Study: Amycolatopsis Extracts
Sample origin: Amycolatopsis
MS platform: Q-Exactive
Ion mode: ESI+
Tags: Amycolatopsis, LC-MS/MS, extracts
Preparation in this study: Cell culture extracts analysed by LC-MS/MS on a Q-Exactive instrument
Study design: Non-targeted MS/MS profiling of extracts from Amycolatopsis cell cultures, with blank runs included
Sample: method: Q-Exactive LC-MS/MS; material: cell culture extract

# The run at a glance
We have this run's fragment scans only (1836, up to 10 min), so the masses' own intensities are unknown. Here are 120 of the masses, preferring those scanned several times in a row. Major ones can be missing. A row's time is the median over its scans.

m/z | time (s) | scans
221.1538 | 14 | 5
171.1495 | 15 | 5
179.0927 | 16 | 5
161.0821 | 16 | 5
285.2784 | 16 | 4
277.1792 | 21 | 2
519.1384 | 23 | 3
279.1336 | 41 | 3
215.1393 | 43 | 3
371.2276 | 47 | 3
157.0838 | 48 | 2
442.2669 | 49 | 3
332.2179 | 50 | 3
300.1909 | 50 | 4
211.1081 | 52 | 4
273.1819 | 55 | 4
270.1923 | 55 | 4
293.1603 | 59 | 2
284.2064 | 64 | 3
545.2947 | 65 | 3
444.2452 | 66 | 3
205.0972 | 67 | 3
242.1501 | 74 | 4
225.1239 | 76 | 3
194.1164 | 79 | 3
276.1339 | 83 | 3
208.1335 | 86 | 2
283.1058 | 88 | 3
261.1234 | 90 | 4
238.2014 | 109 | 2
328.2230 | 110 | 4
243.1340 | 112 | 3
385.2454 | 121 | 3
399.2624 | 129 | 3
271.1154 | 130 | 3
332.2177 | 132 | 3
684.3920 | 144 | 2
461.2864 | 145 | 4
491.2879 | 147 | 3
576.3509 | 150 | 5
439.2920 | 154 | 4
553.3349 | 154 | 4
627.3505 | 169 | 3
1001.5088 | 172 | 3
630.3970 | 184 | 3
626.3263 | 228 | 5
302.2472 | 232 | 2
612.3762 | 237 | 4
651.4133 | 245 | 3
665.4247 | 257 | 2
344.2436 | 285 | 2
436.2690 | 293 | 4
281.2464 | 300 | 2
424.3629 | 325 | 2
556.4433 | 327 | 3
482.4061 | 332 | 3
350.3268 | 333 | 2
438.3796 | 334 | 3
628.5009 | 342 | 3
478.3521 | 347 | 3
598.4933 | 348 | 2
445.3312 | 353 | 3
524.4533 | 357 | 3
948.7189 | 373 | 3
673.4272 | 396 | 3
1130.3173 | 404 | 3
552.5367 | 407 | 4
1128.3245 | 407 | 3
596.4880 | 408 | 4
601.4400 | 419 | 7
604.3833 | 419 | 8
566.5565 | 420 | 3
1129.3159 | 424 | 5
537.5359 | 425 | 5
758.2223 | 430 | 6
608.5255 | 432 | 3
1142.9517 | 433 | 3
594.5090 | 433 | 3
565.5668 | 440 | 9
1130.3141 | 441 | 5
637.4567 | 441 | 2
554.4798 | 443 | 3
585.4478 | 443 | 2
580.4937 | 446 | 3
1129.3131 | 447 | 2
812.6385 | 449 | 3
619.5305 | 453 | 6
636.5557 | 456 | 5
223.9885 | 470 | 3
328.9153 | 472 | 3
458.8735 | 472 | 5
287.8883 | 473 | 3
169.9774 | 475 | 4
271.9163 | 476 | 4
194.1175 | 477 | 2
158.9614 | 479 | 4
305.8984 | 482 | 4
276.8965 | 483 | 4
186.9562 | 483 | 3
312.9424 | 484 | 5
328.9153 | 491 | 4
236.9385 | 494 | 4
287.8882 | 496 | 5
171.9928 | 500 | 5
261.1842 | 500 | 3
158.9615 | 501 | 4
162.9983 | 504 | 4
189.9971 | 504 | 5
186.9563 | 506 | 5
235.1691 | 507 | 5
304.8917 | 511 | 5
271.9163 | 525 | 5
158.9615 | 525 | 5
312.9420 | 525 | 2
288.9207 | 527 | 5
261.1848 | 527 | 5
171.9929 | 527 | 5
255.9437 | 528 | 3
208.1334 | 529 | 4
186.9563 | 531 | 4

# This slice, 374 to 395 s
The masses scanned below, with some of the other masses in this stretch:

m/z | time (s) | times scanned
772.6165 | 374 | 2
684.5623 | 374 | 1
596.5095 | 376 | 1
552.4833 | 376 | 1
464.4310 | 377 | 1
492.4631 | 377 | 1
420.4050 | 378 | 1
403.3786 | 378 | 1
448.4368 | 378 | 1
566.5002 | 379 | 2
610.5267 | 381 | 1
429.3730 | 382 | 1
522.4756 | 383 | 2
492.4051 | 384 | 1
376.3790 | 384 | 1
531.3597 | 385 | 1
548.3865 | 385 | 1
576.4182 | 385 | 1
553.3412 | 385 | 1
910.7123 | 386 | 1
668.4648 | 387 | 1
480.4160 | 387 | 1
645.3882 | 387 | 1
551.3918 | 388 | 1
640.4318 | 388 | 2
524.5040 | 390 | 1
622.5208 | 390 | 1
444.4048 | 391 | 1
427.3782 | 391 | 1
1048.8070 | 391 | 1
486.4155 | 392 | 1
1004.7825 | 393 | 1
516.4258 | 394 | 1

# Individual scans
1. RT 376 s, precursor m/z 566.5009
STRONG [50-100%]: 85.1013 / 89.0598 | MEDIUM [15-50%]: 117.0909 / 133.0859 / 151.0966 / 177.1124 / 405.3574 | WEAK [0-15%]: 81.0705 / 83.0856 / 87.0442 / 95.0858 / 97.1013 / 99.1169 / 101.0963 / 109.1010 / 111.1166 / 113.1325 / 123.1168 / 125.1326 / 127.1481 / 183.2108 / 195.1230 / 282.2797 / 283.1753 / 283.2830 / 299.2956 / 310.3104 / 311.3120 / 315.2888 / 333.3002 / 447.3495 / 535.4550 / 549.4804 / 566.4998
C31H68NO7+; most likely C31H64O7 as [M+NH4]+. No structure assigned. This scan alone may not settle the call. (p = 0.77).
Assigned peaks:
- 81.0705 C6H9+
- 83.0856 C6H11+
- 85.1013 C6H13+
- 87.0442 C4H7O2+
- 95.0858 C7H11+
- 97.1013 C7H13+
- 99.1169 C7H15+
- 109.1010 C8H13+
- 111.1166 C8H15+
- 113.1325 C8H17+
- 117.0909 C6H13O2+
- 123.1168 C9H15+
- 125.1326 C9H17+
- 127.1481 C9H19+
- 151.0966 C6H15O4+
- 183.2108 C13H27+
- 195.1230 C8H19O5+
- 282.2797 C18H36NO+
- 283.1753 C12H27O7+
- 299.2956 C19H39O2+
- 310.3104 C20H40NO+
- 333.3002 C19H41O4+
- 405.3574 C23H49O5+
- 535.4550 C30H63O7+
- 566.4998 C31H68NO7+ precursor

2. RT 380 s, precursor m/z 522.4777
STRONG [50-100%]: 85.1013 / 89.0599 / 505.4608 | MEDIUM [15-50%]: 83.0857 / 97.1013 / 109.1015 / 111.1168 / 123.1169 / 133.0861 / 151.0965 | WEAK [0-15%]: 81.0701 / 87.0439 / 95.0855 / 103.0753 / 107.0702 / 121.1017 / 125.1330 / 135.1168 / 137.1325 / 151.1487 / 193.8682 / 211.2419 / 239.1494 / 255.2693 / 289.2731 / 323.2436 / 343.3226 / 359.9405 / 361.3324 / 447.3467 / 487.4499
Fragments with one fitting formula: 137.1325 C10H17+, 133.0861 C6H13O3+, 123.1169 C9H15+, 111.1168 C8H15+, 109.1015 C8H13+, 107.0702 C4H11O3+, 97.1013 C7H13+, 95.0855 C7H11+, 89.0599 C4H9O2+, 87.0439 C4H7O2+, 85.1013 C6H13+, 83.0857 C6H11+, 81.0701 C6H9+.

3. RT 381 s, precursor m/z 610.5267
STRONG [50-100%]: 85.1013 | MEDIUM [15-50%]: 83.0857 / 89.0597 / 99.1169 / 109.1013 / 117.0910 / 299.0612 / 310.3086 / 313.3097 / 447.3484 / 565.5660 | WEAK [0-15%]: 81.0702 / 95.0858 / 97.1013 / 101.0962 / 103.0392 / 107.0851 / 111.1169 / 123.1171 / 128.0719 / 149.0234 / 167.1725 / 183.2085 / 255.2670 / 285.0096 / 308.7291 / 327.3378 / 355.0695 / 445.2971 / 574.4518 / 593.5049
C33H72NO8+; most likely C33H68O8 as [M+NH4]+. No structure assigned. (p = 0.81). Class: Organooxygen compounds. This scan alone may not settle the call.
Assigned peaks:
- 81.0702 C6H9+
- 83.0857 C6H11+
- 85.1013 C6H13+
- 95.0858 C7H11+
- 97.1013 C7H13+
- 99.1169 C7H15+
- 101.0962 C6H13O+
- 103.0392 C4H7O3+
- 107.0851 C8H11+
- 109.1013 C8H13+
- 111.1169 C8H15+
- 117.0910 C6H13O2+
- 123.1171 C9H15+
- 313.3097 C20H41O2+
Ranked candidates for C33H68O8 [M+NH4]+:
- CCCCCCCCCCCCOCC(C)OCC(C)OCC(C)OCC(C)OCC(C)OCC(C)OCC(C)O (in silico): 16%
- none of these: 84%

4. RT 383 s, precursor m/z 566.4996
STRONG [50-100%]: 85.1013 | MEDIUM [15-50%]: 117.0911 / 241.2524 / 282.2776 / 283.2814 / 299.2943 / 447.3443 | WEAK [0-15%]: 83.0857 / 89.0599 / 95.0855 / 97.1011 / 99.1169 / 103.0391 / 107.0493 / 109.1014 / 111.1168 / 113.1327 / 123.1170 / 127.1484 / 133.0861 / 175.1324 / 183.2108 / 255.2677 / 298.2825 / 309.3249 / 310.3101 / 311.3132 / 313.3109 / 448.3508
C31H68NO7+; most likely C31H64O7 as [M+NH4]+. No structure assigned. (p = 0.85).
Assigned peaks:
- 83.0857 C6H11+
- 85.1013 C6H13+
- 95.0855 C7H11+
- 97.1011 C7H13+
- 99.1169 C7H15+
- 103.0391 C4H7O3+
- 107.0493 C7H7O+
- 111.1168 C8H15+
- 113.1327 C8H17+
- 117.0911 C6H13O2+
- 123.1170 C9H15+
- 127.1484 C9H19+
- 175.1324 C9H19O3+
- 183.2108 C13H27+
- 241.2524 C16H33O+
- 299.2943 C19H39O2+
- 310.3101 C20H40NO+

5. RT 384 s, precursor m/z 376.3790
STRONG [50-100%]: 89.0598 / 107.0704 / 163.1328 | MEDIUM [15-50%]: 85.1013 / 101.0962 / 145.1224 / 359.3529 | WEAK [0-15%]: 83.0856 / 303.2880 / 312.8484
C22H50NO3+; most likely C22H46O3 as [M+NH4]+. No structure assigned. (p = 0.90). Class: Organooxygen compounds.
Assigned peaks:
- 83.0856 C6H11+
- 85.1013 C6H13+
- 101.0962 C6H13O+
- 107.0704 C4H11O3+
- 145.1224 C8H17O2+
- 163.1328 C8H19O3+
- 359.3529 C22H47O3+
Ranked candidates for C22H46O3 [M+NH4]+:
- CCCCCCCCCCCCCCOCCOCCOCCCC (in silico): 12%
- 2-(2-octadecoxyethoxy)ethanol, CCCCCCCCCCCCCCCCCCOCCOCCO: 6%
- none of these: 82%

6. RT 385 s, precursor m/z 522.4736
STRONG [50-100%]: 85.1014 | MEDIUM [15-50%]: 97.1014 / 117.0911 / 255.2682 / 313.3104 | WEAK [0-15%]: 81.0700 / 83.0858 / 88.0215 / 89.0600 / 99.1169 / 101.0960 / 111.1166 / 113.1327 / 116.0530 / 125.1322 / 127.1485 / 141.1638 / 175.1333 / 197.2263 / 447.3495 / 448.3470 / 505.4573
C29H64NO6+; most likely C29H60O6 as [M+NH4]+. No structure assigned. (p = 0.77).
Assigned peaks:
- 83.0858 C6H11+
- 85.1014 C6H13+
- 97.1014 C7H13+
- 99.1169 C7H15+
- 111.1166 C8H15+
- 113.1327 C8H17+
- 117.0911 C6H13O2+
- 127.1485 C9H19+
- 141.1638 C10H21+
- 197.2263 C14H29+
- 255.2682 C17H35O+
Ranked candidates for C29H60O6 [M+NH4]+:
- CCCCCCCCCCCCCCOCC(C)OCC(C)OCC(C)OCC(C)OCC(C)O (in silico): 18%
- none of these: 82%

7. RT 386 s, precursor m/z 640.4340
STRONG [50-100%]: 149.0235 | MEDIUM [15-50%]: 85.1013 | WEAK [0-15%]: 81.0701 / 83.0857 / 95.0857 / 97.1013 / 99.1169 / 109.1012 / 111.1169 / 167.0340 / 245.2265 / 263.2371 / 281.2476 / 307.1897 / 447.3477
Ranked ion formulas (unconfirmed): C35H63NO7P+, score 0.70. The first would be C35H62NO7P as [M+H]+. If C35H63NO7P+: peaks explained: 447.3477 C28H47O4+, 307.1897 C18H27O4+, 263.2371 C18H31O+, 245.2265 C18H29+, 167.0340 C8H7O4+, 149.0235 C8H5O3+, 111.1169 C8H15+, 97.1013 C7H13+, 85.1013 C6H13+, 83.0857 C6H11+.

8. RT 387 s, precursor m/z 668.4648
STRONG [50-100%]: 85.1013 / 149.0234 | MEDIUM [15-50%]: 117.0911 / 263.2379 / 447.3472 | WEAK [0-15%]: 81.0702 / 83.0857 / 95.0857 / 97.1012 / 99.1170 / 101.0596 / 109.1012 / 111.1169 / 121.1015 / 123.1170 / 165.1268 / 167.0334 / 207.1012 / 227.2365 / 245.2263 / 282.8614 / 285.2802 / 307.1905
Ranked ion formulas (unconfirmed): C37H67NO7P+, score 0.70. The first would be C37H66NO7P as [M+H]+. If C37H67NO7P+: fragment formulas: 447.3472 C28H47O4+, 307.1905 C18H27O4+, 285.2802 C18H37O2+, 263.2379 C18H31O+, 245.2263 C18H29+, 227.2365 C15H31O+, 207.1012 C12H15O3+, 167.0334 C8H7O4+, 149.0234 C8H5O3+, 123.1170 C9H15+, 121.1015 C9H13+, 117.0911 C6H13O2+, 111.1169 C8H15+, 109.1012 C8H13+, 99.1170 C7H15+, 97.1012 C7H13+, 95.0857 C7H11+, 85.1013 C6H13+, 83.0857 C6H11+, 81.0702 C6H9+.

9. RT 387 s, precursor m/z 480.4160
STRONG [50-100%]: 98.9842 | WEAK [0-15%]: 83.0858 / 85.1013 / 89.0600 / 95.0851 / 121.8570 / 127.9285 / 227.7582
Fragments with one fitting formula: 89.0600 C4H9O2+, 85.1013 C6H13+.

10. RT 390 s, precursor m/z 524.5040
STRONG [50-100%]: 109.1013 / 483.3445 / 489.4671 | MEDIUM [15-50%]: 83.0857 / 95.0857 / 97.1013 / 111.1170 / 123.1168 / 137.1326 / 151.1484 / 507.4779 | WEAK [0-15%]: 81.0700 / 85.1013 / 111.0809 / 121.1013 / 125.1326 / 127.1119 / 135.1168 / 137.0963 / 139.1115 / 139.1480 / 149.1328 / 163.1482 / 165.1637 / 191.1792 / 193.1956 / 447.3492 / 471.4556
Mass differences fit NH3 to 507.4779, H2O + NH3 to 489.4671. Fragments with one fitting formula: 165.1637 C12H21+, 163.1482 C12H19+, 151.1484 C11H19+, 137.1326 C10H17+, 137.0963 C9H13O+, 135.1168 C10H15+, 127.1119 C8H15O+, 125.1326 C9H17+, 123.1168 C9H15+, 121.1013 C9H13+, 111.1170 C8H15+, 111.0809 C7H11O+, 109.1013 C8H13+, 97.1013 C7H13+, 95.0857 C7H11+, 83.0857 C6H11+, 81.0700 C6H9+.

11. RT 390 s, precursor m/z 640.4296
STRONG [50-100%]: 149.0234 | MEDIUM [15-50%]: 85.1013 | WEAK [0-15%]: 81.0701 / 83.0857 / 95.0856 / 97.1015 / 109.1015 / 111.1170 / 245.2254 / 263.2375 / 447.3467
Fragments with one fitting formula: 111.1170 C8H15+, 85.1013 C6H13+, 83.0857 C6H11+.

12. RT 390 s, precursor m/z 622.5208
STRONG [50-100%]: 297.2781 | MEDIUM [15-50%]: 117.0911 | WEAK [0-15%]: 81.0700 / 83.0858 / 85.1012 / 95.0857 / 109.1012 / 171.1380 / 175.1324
Ranked ion formulas (unconfirmed): C41H68NO3+, score 0.70. If C41H68NO3+: fragment formulas: 297.2781 C19H37O2+, 175.1324 C9H19O3+, 171.1380 C10H19O2+, 117.0911 C6H13O2+, 109.1012 C8H13+, 95.0857 C7H11+, 85.1012 C6H13+, 83.0858 C6H11+, 81.0700 C6H9+.

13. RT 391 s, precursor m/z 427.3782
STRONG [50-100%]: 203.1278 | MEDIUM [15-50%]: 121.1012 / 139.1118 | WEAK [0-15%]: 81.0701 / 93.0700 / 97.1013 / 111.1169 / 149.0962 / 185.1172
C26H51O4+; most likely C26H50O4 as [M+H]+. No structure assigned. (p = 0.99). Class: Fatty Acyls.
Assigned peaks:
- 81.0701 C6H9+
- 97.1013 C7H13+
- 121.1012 C9H13+
- 139.1118 C9H15O+
- 185.1172 C10H17O3+
- 203.1278 C10H19O4+
Ranked candidates for C26H50O4 [M+H]+:
- bis (2ethylhexyl) sebacate, CCCCC(CC)COC(=O)CCCCCCCCC(=O)OCC(CC)CCCC: 23%
- Dioctyl sebacate, CCCCCCCCOC(=O)CCCCCCCCC(=O)OCCCCCCCC: 9%
- 10-O-(2-ethylhexyl) 1-O-octyl decanedioate, CCCCCCCCOC(=O)CCCCCCCCC(=O)OCC(CC)CCCC: 5%
- bis(6-methylheptyl) decanedioate, CC(C)CCCCCOC(=O)CCCCCCCCC(=O)OCCCCCC(C)C: 4%
- none of these: 59%

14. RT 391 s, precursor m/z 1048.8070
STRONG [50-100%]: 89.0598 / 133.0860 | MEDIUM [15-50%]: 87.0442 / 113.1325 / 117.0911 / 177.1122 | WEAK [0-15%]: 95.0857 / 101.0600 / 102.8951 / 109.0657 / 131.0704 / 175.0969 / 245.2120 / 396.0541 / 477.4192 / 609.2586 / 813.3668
Fragments with one fitting formula: 133.0860 C6H13O3+, 131.0704 C6H11O3+, 117.0911 C6H13O2+, 113.1325 C8H17+, 101.0600 C5H9O2+, 95.0857 C7H11+, 89.0598 C4H9O2+, 87.0442 C4H7O2+.

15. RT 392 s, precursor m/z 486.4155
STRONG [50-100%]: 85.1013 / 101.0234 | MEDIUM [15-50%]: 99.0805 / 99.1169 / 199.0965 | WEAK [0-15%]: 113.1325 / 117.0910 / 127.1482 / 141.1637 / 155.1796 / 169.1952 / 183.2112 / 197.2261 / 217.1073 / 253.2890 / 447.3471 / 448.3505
C28H56NO5+; most likely C28H52O5 as [M+NH4]+. No structure assigned. (p = 0.98).
Assigned peaks:
- 85.1013 C6H13+
- 99.0805 C6H11O+
- 99.1169 C7H15+
- 101.0234 C4H5O3+
- 113.1325 C8H17+
- 117.0910 C6H13O2+
- 127.1482 C9H19+
- 141.1637 C10H21+
- 155.1796 C11H23+
- 169.1952 C12H25+
- 183.2112 C13H27+
- 199.0965 C10H15O4+
- 217.1073 C10H17O5+
- 253.2890 C18H37+

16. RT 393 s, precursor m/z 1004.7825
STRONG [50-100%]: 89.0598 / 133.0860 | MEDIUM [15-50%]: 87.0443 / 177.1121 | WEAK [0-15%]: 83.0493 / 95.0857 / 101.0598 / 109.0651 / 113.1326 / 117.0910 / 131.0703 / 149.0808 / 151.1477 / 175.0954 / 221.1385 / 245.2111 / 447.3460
Fragments with one fitting formula: 133.0860 C6H13O3+, 117.0910 C6H13O2+, 113.1326 C8H17+, 101.0598 C5H9O2+, 95.0857 C7H11+, 89.0598 C4H9O2+, 87.0443 C4H7O2+.

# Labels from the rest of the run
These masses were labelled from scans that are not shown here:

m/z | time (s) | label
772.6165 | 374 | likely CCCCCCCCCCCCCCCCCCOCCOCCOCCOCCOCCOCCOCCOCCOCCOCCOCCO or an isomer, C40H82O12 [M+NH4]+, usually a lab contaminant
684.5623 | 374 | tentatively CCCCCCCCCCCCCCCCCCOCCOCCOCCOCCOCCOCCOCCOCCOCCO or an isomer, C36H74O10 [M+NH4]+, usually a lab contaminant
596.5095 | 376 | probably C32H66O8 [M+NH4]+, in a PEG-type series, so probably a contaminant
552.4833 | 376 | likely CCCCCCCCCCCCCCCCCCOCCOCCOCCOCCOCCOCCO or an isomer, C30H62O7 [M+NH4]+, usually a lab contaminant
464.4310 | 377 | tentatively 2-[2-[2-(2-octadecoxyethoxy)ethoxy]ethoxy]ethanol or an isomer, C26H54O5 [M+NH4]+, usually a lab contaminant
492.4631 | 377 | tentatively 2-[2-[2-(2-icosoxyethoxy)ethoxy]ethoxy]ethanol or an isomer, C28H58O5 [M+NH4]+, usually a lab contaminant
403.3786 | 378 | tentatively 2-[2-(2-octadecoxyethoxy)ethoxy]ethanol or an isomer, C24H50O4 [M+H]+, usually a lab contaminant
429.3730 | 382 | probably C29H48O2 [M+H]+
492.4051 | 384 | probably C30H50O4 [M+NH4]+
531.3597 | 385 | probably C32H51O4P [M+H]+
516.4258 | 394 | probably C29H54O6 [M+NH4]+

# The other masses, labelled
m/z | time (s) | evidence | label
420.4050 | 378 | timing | probably [M+NH4]+ of the molecule that gives 403.3786 (tentatively 2-[2-(2-octadecoxyethoxy)ethoxy]ethanol or an isomer), usually a lab contaminant
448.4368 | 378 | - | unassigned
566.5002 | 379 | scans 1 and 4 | probably C31H64O7 [M+NH4]+
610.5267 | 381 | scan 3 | probably C33H68O8 [M+NH4]+
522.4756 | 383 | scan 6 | probably C29H60O6 [M+NH4]+
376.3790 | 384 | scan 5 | probably C22H46O3 [M+NH4]+, in a PEG-type series, so probably a contaminant
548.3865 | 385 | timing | probably [M+NH4]+ of the molecule that gives 531.3597 (C32H51O4P)
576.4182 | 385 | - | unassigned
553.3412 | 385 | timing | probably [M+Na]+ of the molecule that gives 531.3597 (C32H51O4P)
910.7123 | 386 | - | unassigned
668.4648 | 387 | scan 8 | unassigned
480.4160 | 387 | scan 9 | unassigned
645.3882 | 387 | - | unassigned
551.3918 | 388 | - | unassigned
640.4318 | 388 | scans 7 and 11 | unassigned
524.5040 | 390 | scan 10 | unassigned
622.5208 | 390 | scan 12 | unassigned
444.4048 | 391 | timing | probably [M+NH4]+ of the molecule that gives 427.3782 (C26H50O4)
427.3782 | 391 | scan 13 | probably C26H50O4 [M+H]+
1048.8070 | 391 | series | likely an ethoxylated polymer, one of a series 44.026 Da apart in neutral mass
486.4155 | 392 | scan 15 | probably C28H52O5 [M+NH4]+
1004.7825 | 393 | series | likely an ethoxylated polymer, one of a series 44.026 Da apart in neutral mass

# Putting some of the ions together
- At 378 s, 2 masses probably come from one molecule, tentatively 2-[2-(2-octadecoxyethoxy)ethoxy]ethanol or an isomer (C24H50O4), usually a lab contaminant: 403.3786 [M+H]+ and 420.4050 [M+NH4]+.
- At 385 s, 3 masses probably come from one molecule, C32H51O4P: 531.3597 [M+H]+, 553.3412 [M+Na]+ and 548.3865 [M+NH4]+.
- At 391 s, 2 masses probably come from one molecule, C26H50O4: 427.3782 [M+H]+ and 444.4048 [M+NH4]+.